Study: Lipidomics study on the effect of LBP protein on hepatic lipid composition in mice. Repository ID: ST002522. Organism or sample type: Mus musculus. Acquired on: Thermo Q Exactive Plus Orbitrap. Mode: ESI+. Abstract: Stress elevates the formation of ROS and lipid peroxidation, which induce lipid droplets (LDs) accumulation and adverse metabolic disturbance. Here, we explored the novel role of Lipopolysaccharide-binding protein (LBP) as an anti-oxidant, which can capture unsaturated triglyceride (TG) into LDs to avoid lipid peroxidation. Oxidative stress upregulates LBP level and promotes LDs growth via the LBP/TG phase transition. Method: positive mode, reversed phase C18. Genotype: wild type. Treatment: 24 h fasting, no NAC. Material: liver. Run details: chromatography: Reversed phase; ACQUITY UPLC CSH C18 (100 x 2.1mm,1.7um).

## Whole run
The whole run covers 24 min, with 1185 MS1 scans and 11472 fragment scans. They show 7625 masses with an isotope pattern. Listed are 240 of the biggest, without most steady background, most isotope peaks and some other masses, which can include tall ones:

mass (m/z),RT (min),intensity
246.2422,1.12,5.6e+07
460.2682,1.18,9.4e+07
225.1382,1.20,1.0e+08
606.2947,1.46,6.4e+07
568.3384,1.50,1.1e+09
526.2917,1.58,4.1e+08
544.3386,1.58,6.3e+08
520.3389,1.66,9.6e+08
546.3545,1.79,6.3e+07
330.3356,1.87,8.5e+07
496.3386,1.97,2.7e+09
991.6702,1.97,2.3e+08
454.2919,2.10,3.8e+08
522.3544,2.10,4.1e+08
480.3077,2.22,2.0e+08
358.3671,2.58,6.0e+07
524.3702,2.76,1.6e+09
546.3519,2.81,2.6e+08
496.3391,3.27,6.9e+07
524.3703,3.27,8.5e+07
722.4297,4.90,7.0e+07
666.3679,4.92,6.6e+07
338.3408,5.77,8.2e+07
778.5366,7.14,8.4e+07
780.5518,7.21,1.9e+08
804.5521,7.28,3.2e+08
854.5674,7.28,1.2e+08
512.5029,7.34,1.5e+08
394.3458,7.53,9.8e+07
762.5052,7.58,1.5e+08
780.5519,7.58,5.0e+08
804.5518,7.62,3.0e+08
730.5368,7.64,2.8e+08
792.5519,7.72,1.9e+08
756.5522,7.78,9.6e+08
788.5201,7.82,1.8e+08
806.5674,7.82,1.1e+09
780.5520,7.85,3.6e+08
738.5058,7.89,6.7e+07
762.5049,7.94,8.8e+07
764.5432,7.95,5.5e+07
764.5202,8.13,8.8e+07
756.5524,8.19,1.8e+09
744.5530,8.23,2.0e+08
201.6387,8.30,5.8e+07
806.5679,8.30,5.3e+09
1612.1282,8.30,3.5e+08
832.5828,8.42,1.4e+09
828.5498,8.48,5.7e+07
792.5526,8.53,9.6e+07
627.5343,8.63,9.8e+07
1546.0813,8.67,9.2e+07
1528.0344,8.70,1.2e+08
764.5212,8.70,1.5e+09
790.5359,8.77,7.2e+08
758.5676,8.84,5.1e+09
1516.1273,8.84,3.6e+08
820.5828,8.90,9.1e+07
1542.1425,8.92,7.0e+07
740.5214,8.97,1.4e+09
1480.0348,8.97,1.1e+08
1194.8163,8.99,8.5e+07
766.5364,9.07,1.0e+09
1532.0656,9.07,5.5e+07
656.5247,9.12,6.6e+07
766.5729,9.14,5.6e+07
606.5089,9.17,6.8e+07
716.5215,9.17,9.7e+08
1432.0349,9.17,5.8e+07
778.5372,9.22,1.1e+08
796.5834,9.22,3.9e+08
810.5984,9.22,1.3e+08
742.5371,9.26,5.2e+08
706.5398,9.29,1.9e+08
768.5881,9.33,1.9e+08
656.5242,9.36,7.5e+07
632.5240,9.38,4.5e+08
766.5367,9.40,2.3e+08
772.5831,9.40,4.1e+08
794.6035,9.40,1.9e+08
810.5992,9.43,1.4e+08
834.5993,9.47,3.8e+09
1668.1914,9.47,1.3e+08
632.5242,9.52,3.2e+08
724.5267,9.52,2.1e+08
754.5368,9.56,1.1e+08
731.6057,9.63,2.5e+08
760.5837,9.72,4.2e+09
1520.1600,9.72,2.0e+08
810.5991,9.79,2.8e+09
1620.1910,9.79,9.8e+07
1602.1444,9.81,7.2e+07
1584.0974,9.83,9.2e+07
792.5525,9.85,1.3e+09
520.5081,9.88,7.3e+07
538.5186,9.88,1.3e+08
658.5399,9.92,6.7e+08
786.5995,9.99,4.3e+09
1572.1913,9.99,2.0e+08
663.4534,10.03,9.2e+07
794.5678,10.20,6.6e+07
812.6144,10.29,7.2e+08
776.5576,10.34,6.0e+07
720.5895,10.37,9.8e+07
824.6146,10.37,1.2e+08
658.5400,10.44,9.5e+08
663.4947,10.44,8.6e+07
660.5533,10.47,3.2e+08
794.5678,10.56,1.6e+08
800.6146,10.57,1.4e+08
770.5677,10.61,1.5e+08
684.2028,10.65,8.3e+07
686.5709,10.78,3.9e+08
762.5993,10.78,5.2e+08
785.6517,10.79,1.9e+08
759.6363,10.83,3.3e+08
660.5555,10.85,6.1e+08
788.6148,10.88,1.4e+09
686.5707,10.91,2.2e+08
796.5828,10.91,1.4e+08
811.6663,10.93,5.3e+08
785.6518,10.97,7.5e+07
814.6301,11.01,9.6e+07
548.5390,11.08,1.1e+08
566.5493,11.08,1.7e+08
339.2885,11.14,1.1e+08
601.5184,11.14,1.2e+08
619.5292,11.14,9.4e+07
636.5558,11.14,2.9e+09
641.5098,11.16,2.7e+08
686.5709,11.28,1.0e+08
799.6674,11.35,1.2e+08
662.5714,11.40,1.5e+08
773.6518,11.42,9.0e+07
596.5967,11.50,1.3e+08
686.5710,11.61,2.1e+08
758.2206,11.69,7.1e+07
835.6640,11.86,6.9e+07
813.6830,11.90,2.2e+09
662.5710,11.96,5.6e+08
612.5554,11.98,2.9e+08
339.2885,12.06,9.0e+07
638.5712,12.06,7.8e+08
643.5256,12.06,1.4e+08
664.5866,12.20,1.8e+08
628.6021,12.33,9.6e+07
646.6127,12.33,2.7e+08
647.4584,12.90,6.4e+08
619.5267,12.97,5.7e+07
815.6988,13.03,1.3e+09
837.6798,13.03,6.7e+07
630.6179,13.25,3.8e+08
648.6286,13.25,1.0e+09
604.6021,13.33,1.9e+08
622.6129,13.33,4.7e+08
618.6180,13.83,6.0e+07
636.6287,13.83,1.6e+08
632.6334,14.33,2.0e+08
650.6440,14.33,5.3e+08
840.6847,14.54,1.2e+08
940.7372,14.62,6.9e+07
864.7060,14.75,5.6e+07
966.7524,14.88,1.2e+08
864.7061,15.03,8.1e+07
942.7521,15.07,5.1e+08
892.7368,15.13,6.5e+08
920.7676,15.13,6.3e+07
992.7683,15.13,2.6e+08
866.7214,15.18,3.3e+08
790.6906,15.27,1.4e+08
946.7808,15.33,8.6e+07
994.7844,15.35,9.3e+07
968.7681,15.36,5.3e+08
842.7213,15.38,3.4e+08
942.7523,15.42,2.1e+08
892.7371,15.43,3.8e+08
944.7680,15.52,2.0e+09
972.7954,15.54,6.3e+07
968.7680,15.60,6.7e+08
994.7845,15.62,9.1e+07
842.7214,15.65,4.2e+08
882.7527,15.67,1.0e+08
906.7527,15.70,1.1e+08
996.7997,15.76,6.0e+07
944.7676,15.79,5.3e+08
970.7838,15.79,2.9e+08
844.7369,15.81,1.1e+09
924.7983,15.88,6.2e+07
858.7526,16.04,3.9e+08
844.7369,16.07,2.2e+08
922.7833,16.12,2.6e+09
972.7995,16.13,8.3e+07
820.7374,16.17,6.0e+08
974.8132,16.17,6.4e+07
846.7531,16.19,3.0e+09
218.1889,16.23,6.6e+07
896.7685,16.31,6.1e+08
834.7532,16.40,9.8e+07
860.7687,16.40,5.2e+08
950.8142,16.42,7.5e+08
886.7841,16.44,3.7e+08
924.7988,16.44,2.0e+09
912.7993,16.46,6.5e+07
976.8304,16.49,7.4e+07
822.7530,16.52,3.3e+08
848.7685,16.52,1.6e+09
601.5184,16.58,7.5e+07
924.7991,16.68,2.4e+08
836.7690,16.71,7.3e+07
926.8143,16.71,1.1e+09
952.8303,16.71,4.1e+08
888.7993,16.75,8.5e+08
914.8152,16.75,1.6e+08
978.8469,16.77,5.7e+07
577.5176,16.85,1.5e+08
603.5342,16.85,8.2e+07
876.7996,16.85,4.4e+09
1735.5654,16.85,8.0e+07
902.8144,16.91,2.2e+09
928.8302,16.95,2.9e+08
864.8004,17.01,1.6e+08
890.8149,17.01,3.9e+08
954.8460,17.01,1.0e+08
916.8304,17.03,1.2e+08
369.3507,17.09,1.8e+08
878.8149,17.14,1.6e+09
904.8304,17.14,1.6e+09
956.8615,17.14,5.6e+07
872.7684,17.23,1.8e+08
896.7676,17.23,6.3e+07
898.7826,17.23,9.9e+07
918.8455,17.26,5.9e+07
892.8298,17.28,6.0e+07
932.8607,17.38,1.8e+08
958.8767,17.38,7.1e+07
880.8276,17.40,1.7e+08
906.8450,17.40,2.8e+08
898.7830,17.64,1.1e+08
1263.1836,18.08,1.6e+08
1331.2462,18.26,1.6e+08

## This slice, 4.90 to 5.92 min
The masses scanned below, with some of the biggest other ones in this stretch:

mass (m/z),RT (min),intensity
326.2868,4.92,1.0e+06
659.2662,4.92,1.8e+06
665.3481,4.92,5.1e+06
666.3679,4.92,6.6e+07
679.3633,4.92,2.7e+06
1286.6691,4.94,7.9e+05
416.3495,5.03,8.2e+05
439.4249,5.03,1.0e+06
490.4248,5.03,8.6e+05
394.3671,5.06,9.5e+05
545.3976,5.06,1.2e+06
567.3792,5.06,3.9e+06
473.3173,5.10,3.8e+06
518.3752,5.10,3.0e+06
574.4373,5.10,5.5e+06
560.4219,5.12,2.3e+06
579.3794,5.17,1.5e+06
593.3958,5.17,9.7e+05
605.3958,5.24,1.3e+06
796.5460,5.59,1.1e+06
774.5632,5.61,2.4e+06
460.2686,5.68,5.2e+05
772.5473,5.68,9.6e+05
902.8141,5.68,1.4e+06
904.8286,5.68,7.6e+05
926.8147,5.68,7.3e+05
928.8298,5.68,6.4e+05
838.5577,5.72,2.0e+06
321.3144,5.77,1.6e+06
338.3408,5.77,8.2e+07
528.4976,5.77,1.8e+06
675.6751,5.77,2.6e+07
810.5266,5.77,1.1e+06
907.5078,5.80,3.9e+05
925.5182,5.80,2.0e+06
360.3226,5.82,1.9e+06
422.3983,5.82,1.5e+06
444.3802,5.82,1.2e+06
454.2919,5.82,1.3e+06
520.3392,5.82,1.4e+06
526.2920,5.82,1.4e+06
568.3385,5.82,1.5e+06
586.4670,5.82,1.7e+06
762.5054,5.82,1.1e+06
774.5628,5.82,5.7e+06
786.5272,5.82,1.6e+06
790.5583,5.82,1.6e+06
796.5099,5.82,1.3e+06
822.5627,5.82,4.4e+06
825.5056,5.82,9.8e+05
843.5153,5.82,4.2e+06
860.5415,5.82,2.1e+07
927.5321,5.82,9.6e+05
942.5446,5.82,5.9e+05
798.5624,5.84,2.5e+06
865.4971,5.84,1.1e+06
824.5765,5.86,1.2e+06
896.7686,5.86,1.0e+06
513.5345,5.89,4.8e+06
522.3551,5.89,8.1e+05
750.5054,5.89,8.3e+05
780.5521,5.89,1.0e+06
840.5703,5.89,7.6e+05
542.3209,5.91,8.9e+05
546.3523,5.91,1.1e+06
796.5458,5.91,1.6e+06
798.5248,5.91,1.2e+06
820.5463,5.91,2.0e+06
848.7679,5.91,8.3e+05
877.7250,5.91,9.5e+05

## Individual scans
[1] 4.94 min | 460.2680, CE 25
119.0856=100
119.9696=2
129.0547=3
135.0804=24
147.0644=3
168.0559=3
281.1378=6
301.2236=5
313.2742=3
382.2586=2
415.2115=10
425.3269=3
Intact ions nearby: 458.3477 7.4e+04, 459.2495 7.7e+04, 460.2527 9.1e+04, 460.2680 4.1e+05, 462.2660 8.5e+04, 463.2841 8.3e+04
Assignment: Neutral losses: C2H7N to 415.2115. Small ions: 119.0856 C9H11+. No confident formula. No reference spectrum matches.

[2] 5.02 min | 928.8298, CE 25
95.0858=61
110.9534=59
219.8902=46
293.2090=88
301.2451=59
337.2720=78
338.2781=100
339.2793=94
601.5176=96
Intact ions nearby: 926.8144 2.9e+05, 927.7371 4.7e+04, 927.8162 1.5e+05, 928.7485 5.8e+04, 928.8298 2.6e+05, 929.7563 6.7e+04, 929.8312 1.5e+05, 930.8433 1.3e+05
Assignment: Best ion formula, uncertain: C59H110NO6+.

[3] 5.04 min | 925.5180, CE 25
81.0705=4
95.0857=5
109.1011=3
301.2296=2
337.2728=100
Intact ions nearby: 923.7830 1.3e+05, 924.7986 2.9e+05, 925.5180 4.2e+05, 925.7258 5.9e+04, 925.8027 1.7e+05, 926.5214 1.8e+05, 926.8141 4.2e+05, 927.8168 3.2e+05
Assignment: The ion is C45H83O15P2+.

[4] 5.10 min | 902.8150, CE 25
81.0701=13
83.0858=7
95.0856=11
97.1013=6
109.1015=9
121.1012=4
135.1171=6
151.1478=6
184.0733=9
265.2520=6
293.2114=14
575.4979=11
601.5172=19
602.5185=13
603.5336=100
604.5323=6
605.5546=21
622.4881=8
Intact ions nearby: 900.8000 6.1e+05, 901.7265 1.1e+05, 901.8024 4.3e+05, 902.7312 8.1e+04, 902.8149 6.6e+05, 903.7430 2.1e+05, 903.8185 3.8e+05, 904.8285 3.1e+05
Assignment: Level 3: TG 54:3 | C57H104O6 | [M+NH4]+.

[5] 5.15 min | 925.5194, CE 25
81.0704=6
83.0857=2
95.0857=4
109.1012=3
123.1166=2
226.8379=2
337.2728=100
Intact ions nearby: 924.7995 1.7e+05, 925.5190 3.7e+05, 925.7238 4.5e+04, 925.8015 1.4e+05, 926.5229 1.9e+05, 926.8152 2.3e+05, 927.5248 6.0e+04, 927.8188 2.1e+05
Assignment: The ion is C45H83O15P2+.

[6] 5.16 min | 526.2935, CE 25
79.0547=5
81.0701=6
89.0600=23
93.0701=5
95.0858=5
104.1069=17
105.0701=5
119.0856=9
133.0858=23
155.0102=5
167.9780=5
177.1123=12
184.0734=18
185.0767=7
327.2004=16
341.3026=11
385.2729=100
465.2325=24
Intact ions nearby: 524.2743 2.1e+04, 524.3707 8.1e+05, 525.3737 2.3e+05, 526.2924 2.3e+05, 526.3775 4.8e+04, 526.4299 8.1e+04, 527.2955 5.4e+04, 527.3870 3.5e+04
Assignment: Peaks explained: 184.0734 C5H15NO4P+, 119.0856 C9H11+, 104.1069 C5H14NO+. Best ion formula, uncertain: C27H45NO7P+.

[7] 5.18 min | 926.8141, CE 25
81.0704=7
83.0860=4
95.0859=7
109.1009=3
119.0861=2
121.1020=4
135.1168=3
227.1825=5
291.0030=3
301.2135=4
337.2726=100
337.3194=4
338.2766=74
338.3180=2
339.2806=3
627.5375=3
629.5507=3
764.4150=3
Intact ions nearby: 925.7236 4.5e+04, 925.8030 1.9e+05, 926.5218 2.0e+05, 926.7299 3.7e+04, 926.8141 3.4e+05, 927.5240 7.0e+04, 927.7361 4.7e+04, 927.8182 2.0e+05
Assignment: Small ions: 95.0859 C7H11+, 81.0704 C6H9+. No confident formula. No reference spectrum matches.

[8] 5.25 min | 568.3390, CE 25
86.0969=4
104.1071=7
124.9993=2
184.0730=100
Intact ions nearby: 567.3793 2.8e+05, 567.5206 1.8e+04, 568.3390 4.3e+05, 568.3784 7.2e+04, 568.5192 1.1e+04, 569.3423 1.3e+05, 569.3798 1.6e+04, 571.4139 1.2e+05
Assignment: Fragments are those of a lysophosphatidylcholine. Mass fits LPC 22:6, C30H50NO7P, as [M+H]+.

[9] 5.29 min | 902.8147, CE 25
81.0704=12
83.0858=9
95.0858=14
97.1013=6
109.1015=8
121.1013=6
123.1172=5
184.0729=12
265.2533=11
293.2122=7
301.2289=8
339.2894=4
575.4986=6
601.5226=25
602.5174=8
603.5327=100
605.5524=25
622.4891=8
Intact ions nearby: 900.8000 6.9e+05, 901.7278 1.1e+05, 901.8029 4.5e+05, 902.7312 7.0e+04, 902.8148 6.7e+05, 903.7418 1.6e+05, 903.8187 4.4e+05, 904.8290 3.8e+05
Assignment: Lipid: TG 54:3 (C57H104O6, [M+NH4]+).

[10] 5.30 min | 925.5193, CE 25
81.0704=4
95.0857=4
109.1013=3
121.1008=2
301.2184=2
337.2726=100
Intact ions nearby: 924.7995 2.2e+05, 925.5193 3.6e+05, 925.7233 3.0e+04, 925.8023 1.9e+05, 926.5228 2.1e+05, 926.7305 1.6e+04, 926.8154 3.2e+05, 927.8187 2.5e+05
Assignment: Best ion formula, uncertain: C45H83O15P2+. This ion alone may not settle the call.

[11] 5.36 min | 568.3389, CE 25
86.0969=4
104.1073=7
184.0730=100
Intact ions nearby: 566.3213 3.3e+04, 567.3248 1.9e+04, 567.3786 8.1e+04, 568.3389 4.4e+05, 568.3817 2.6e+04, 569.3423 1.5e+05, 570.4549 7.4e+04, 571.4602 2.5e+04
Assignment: LPC 22:6, C30H50NO7P, [M+H]+; lysophosphatidylcholine by its class-specific fragments.

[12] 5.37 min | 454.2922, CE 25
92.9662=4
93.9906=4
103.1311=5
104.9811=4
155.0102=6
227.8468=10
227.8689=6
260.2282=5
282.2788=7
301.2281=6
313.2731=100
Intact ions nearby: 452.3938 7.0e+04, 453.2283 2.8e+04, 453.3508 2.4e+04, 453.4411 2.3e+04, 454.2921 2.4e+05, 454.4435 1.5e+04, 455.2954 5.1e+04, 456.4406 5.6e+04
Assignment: [M+H]+ of LPE 16:0, C21H44NO7P (rule-based lipid annotation).

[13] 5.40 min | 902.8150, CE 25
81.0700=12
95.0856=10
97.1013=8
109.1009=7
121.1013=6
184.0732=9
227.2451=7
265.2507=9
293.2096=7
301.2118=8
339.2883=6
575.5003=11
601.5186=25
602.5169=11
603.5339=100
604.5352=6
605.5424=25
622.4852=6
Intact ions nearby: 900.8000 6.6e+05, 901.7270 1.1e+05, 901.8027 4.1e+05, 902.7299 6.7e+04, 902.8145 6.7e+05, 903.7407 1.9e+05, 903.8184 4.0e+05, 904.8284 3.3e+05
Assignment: [M+NH4]+ of TG 54:3, C57H104O6 (rule-based lipid annotation).

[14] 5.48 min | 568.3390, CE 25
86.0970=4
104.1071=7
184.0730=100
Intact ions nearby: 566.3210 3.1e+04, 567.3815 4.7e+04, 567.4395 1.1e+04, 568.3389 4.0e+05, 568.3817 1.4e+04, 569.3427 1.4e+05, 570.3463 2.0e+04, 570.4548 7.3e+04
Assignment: Assigned ions: 184.0730 C5H15NO4P+, 104.1071 C5H14NO+, 86.0970 C5H12N+. LPC 22:6, C30H50NO7P, [M+H]+; lysophosphatidylcholine by its class-specific fragments. The chain is known only by its carbons and double bonds.

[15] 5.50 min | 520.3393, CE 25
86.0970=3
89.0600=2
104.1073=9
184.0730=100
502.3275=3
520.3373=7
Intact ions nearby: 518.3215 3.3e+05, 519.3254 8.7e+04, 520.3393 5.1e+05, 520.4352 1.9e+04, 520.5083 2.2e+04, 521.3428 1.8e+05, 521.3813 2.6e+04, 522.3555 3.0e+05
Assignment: lysophosphatidylcholine; LPC 18:2; C26H50NO7P; [M+H]+. The chain is known only by its carbons and double bonds.

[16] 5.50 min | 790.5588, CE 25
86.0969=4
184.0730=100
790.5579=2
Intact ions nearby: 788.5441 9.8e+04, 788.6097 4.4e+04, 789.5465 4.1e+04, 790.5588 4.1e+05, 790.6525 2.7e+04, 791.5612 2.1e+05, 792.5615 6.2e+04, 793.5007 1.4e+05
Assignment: Ion C42H81NO10P+, likely [M+H]+ of C42H80NO10P; structure open. Confidence 0.94.

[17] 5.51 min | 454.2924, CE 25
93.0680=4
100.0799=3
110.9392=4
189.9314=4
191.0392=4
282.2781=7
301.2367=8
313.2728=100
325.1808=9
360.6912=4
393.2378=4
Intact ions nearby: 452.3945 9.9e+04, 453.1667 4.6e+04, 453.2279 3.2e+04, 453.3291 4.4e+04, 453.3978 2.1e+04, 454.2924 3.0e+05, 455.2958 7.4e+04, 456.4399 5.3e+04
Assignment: lysophosphatidylethanolamine; LPE 16:0; C21H44NO7P; [M+H]+.

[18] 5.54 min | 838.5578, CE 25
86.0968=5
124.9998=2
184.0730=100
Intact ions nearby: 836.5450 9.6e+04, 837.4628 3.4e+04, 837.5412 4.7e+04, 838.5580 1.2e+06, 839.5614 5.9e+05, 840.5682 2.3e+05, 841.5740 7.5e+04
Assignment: The ion is C46H81NO10P+. Confidence 0.97.

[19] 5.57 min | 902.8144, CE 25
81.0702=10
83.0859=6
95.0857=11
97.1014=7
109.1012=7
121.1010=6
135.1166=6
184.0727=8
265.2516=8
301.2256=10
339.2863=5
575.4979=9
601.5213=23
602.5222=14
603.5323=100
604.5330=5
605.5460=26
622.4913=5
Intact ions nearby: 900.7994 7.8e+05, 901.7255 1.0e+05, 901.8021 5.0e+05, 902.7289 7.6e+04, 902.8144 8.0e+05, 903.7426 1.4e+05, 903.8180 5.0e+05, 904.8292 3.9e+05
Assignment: Level 3: TG 54:3 | C57H104O6 | [M+NH4]+.

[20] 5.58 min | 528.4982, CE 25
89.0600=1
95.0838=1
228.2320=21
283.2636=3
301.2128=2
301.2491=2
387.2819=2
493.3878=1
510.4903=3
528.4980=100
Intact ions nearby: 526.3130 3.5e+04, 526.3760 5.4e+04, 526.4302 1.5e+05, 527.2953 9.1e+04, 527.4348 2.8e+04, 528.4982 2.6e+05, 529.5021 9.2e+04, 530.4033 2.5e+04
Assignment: The ion is C32H66NO4+. Confidence 0.94.

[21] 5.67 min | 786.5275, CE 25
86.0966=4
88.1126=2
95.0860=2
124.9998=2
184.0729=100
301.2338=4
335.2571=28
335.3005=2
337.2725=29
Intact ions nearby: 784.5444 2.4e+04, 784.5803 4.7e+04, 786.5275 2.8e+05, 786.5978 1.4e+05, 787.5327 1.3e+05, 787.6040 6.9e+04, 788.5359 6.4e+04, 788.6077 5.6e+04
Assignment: Best ion formula, uncertain: C42H77NO10P+. This ion alone may not settle the call. Confidence 0.76.

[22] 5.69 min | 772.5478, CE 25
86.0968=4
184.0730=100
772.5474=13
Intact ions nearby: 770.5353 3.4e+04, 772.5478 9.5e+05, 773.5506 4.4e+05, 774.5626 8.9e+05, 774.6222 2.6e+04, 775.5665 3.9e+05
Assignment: Probably PC 34:3;O, C42H78NO9P, as [M+H]+. Confidence 0.87.

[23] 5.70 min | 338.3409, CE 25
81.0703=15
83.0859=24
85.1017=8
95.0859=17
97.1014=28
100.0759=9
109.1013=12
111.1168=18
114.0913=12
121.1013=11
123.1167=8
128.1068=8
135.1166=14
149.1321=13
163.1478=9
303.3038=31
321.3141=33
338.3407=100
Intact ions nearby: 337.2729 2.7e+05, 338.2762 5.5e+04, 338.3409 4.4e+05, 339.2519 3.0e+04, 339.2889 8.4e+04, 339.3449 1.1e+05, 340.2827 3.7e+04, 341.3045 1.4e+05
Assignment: The ion is C22H44NO+. Confidence 1.00. Class: Fatty Acyls.

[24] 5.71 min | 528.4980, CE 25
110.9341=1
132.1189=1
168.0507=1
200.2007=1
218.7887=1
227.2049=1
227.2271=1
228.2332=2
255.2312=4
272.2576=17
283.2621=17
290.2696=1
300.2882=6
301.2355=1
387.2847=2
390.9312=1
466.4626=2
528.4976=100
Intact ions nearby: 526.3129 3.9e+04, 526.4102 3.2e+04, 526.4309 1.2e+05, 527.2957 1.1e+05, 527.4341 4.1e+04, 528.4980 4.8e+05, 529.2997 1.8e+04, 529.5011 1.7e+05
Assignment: The ion is C32H66NO4+. This scan alone may not settle the call.

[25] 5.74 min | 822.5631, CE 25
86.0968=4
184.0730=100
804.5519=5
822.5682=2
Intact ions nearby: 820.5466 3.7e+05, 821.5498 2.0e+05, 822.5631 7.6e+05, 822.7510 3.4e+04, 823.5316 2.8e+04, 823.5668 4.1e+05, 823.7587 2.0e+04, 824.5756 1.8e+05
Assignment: Ion C46H81NO9P+, likely [M+H]+ of C46H80NO9P; structure open. Confidence 0.88.

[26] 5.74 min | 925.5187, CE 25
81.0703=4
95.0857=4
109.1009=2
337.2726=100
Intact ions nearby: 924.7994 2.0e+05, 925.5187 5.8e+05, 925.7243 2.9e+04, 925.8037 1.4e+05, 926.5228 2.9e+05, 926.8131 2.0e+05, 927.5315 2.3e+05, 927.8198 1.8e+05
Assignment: Assigned product ions: 95.0857 C7H11+, 81.0703 C6H9+. The ion is C45H83O15P2+.

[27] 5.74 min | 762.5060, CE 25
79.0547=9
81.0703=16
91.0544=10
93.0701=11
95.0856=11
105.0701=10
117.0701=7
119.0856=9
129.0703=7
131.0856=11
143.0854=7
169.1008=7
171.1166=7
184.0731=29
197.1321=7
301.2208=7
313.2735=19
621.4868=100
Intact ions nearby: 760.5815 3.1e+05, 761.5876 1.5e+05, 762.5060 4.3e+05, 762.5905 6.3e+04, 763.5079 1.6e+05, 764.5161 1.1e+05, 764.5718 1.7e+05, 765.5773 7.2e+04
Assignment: The ion is C43H73NO8P+. Confidence 1.00.

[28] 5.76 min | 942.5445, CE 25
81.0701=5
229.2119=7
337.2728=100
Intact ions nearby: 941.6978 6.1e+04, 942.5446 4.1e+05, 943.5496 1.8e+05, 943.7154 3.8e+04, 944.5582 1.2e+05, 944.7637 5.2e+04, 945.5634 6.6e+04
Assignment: Best ion formula, uncertain: C45H86NO15P2+. This ion alone may not settle the call.

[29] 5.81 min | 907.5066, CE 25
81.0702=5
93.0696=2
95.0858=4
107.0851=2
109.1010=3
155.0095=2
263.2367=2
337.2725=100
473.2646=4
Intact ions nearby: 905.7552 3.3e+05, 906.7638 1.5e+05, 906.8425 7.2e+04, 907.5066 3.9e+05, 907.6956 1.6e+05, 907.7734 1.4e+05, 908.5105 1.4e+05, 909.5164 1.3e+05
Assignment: Best ion formula, uncertain: C45H81O14P2+. This ion alone may not settle the call.

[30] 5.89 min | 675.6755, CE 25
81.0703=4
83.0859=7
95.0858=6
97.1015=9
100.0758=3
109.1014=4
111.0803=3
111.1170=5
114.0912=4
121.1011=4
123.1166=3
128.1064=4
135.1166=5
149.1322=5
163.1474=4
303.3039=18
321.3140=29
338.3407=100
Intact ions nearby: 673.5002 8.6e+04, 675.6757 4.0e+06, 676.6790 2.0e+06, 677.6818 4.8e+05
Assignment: Elutes with scan 23, and the two masses fit one molecule, C22H43NO, as [M+H]+ there and [2M+H]+ here. So this ion is probably C44H87N2O2+.

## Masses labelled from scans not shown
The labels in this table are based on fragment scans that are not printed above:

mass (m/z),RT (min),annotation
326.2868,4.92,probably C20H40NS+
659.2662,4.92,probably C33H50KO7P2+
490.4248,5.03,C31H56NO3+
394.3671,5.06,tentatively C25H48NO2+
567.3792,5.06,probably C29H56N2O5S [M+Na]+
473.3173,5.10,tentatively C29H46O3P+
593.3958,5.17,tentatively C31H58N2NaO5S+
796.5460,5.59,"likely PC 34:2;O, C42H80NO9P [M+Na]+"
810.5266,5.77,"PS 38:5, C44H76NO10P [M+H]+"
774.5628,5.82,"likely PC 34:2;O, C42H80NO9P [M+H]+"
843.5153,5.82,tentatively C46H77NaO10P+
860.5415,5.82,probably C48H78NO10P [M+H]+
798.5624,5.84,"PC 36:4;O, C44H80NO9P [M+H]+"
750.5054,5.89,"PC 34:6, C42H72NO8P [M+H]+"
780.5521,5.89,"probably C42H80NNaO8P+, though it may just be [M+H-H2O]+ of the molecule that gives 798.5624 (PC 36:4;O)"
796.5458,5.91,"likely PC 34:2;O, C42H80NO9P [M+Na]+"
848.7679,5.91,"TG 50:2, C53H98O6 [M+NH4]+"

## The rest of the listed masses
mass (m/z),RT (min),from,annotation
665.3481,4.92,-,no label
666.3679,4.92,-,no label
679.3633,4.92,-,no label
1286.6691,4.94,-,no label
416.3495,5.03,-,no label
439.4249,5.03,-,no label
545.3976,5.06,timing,probably [M+H]+ of the molecule that gives 567.3792 (C29H56N2O5S)
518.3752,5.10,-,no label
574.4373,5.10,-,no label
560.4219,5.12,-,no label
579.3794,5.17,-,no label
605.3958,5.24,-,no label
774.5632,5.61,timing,probably [M+H]+ of the molecule that gives 796.5460 (likely PC 34:2;O)
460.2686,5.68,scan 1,no label
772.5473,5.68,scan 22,"likely PC 34:3;O, C42H78NO9P [M+H]+"
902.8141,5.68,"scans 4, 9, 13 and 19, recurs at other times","TG 54:3, C57H104O6 [M+NH4]+ (perhaps background, or a peak's tail)"
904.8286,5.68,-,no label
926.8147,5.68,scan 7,no label
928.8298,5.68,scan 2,tentatively C59H110NO6+
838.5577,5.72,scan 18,C46H81NO10P+
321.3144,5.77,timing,probably [M+H-NH3]+ of the molecule that gives 338.3408 (C22H43NO)
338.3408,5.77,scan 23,"C22H44NO+, which with 675.6751 and 321.3144 fits [M+H]+ of C22H43NO"
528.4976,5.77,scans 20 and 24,C32H66NO4+
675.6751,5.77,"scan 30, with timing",probably [2M+H]+ of the molecule that gives 338.3408 (C22H43NO)
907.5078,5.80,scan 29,tentatively C45H81O14P2+
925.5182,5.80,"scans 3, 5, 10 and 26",probably C45H83O15P2+
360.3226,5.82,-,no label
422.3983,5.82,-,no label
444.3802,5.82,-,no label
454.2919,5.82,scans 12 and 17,"LPE 16:0, C21H44NO7P [M+H]+"
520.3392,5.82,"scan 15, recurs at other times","LPC 18:2, C26H50NO7P [M+H]+ (perhaps background, or a peak's tail)"
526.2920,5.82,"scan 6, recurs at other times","tentatively C27H45NO7P+ (perhaps background, or a peak's tail)"
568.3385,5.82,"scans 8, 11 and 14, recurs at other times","LPC 22:6, C30H50NO7P [M+H]+ (perhaps background, or a peak's tail)"
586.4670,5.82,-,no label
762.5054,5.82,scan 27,C43H73NO8P+
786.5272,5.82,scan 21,tentatively C42H77NO10P+
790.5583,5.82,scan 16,probably C42H80NO10P [M+H]+
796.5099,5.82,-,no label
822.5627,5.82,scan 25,probably C46H80NO9P [M+H]+
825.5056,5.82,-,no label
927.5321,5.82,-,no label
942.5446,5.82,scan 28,tentatively C45H86NO15P2+
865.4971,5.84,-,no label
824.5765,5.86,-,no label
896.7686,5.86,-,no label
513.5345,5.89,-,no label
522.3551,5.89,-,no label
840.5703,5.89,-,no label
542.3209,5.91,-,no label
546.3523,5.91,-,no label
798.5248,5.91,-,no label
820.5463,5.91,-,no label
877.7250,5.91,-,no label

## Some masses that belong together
- At 5.06 min, 2 masses probably come from one molecule, C29H56N2O5S: 567.3792 [M+Na]+ and 545.3976 [M+H]+.
- At 5.59 min, 2 masses probably come from one molecule, likely PC 34:2;O (C42H80NO9P): 796.5460 [M+Na]+ and 774.5632 [M+H]+.
- At 5.77 min, 3 masses probably come from one molecule, C22H43NO: 338.3408 [M+H]+, 675.6751 [2M+H]+ and 321.3144 [M+H-NH3]+.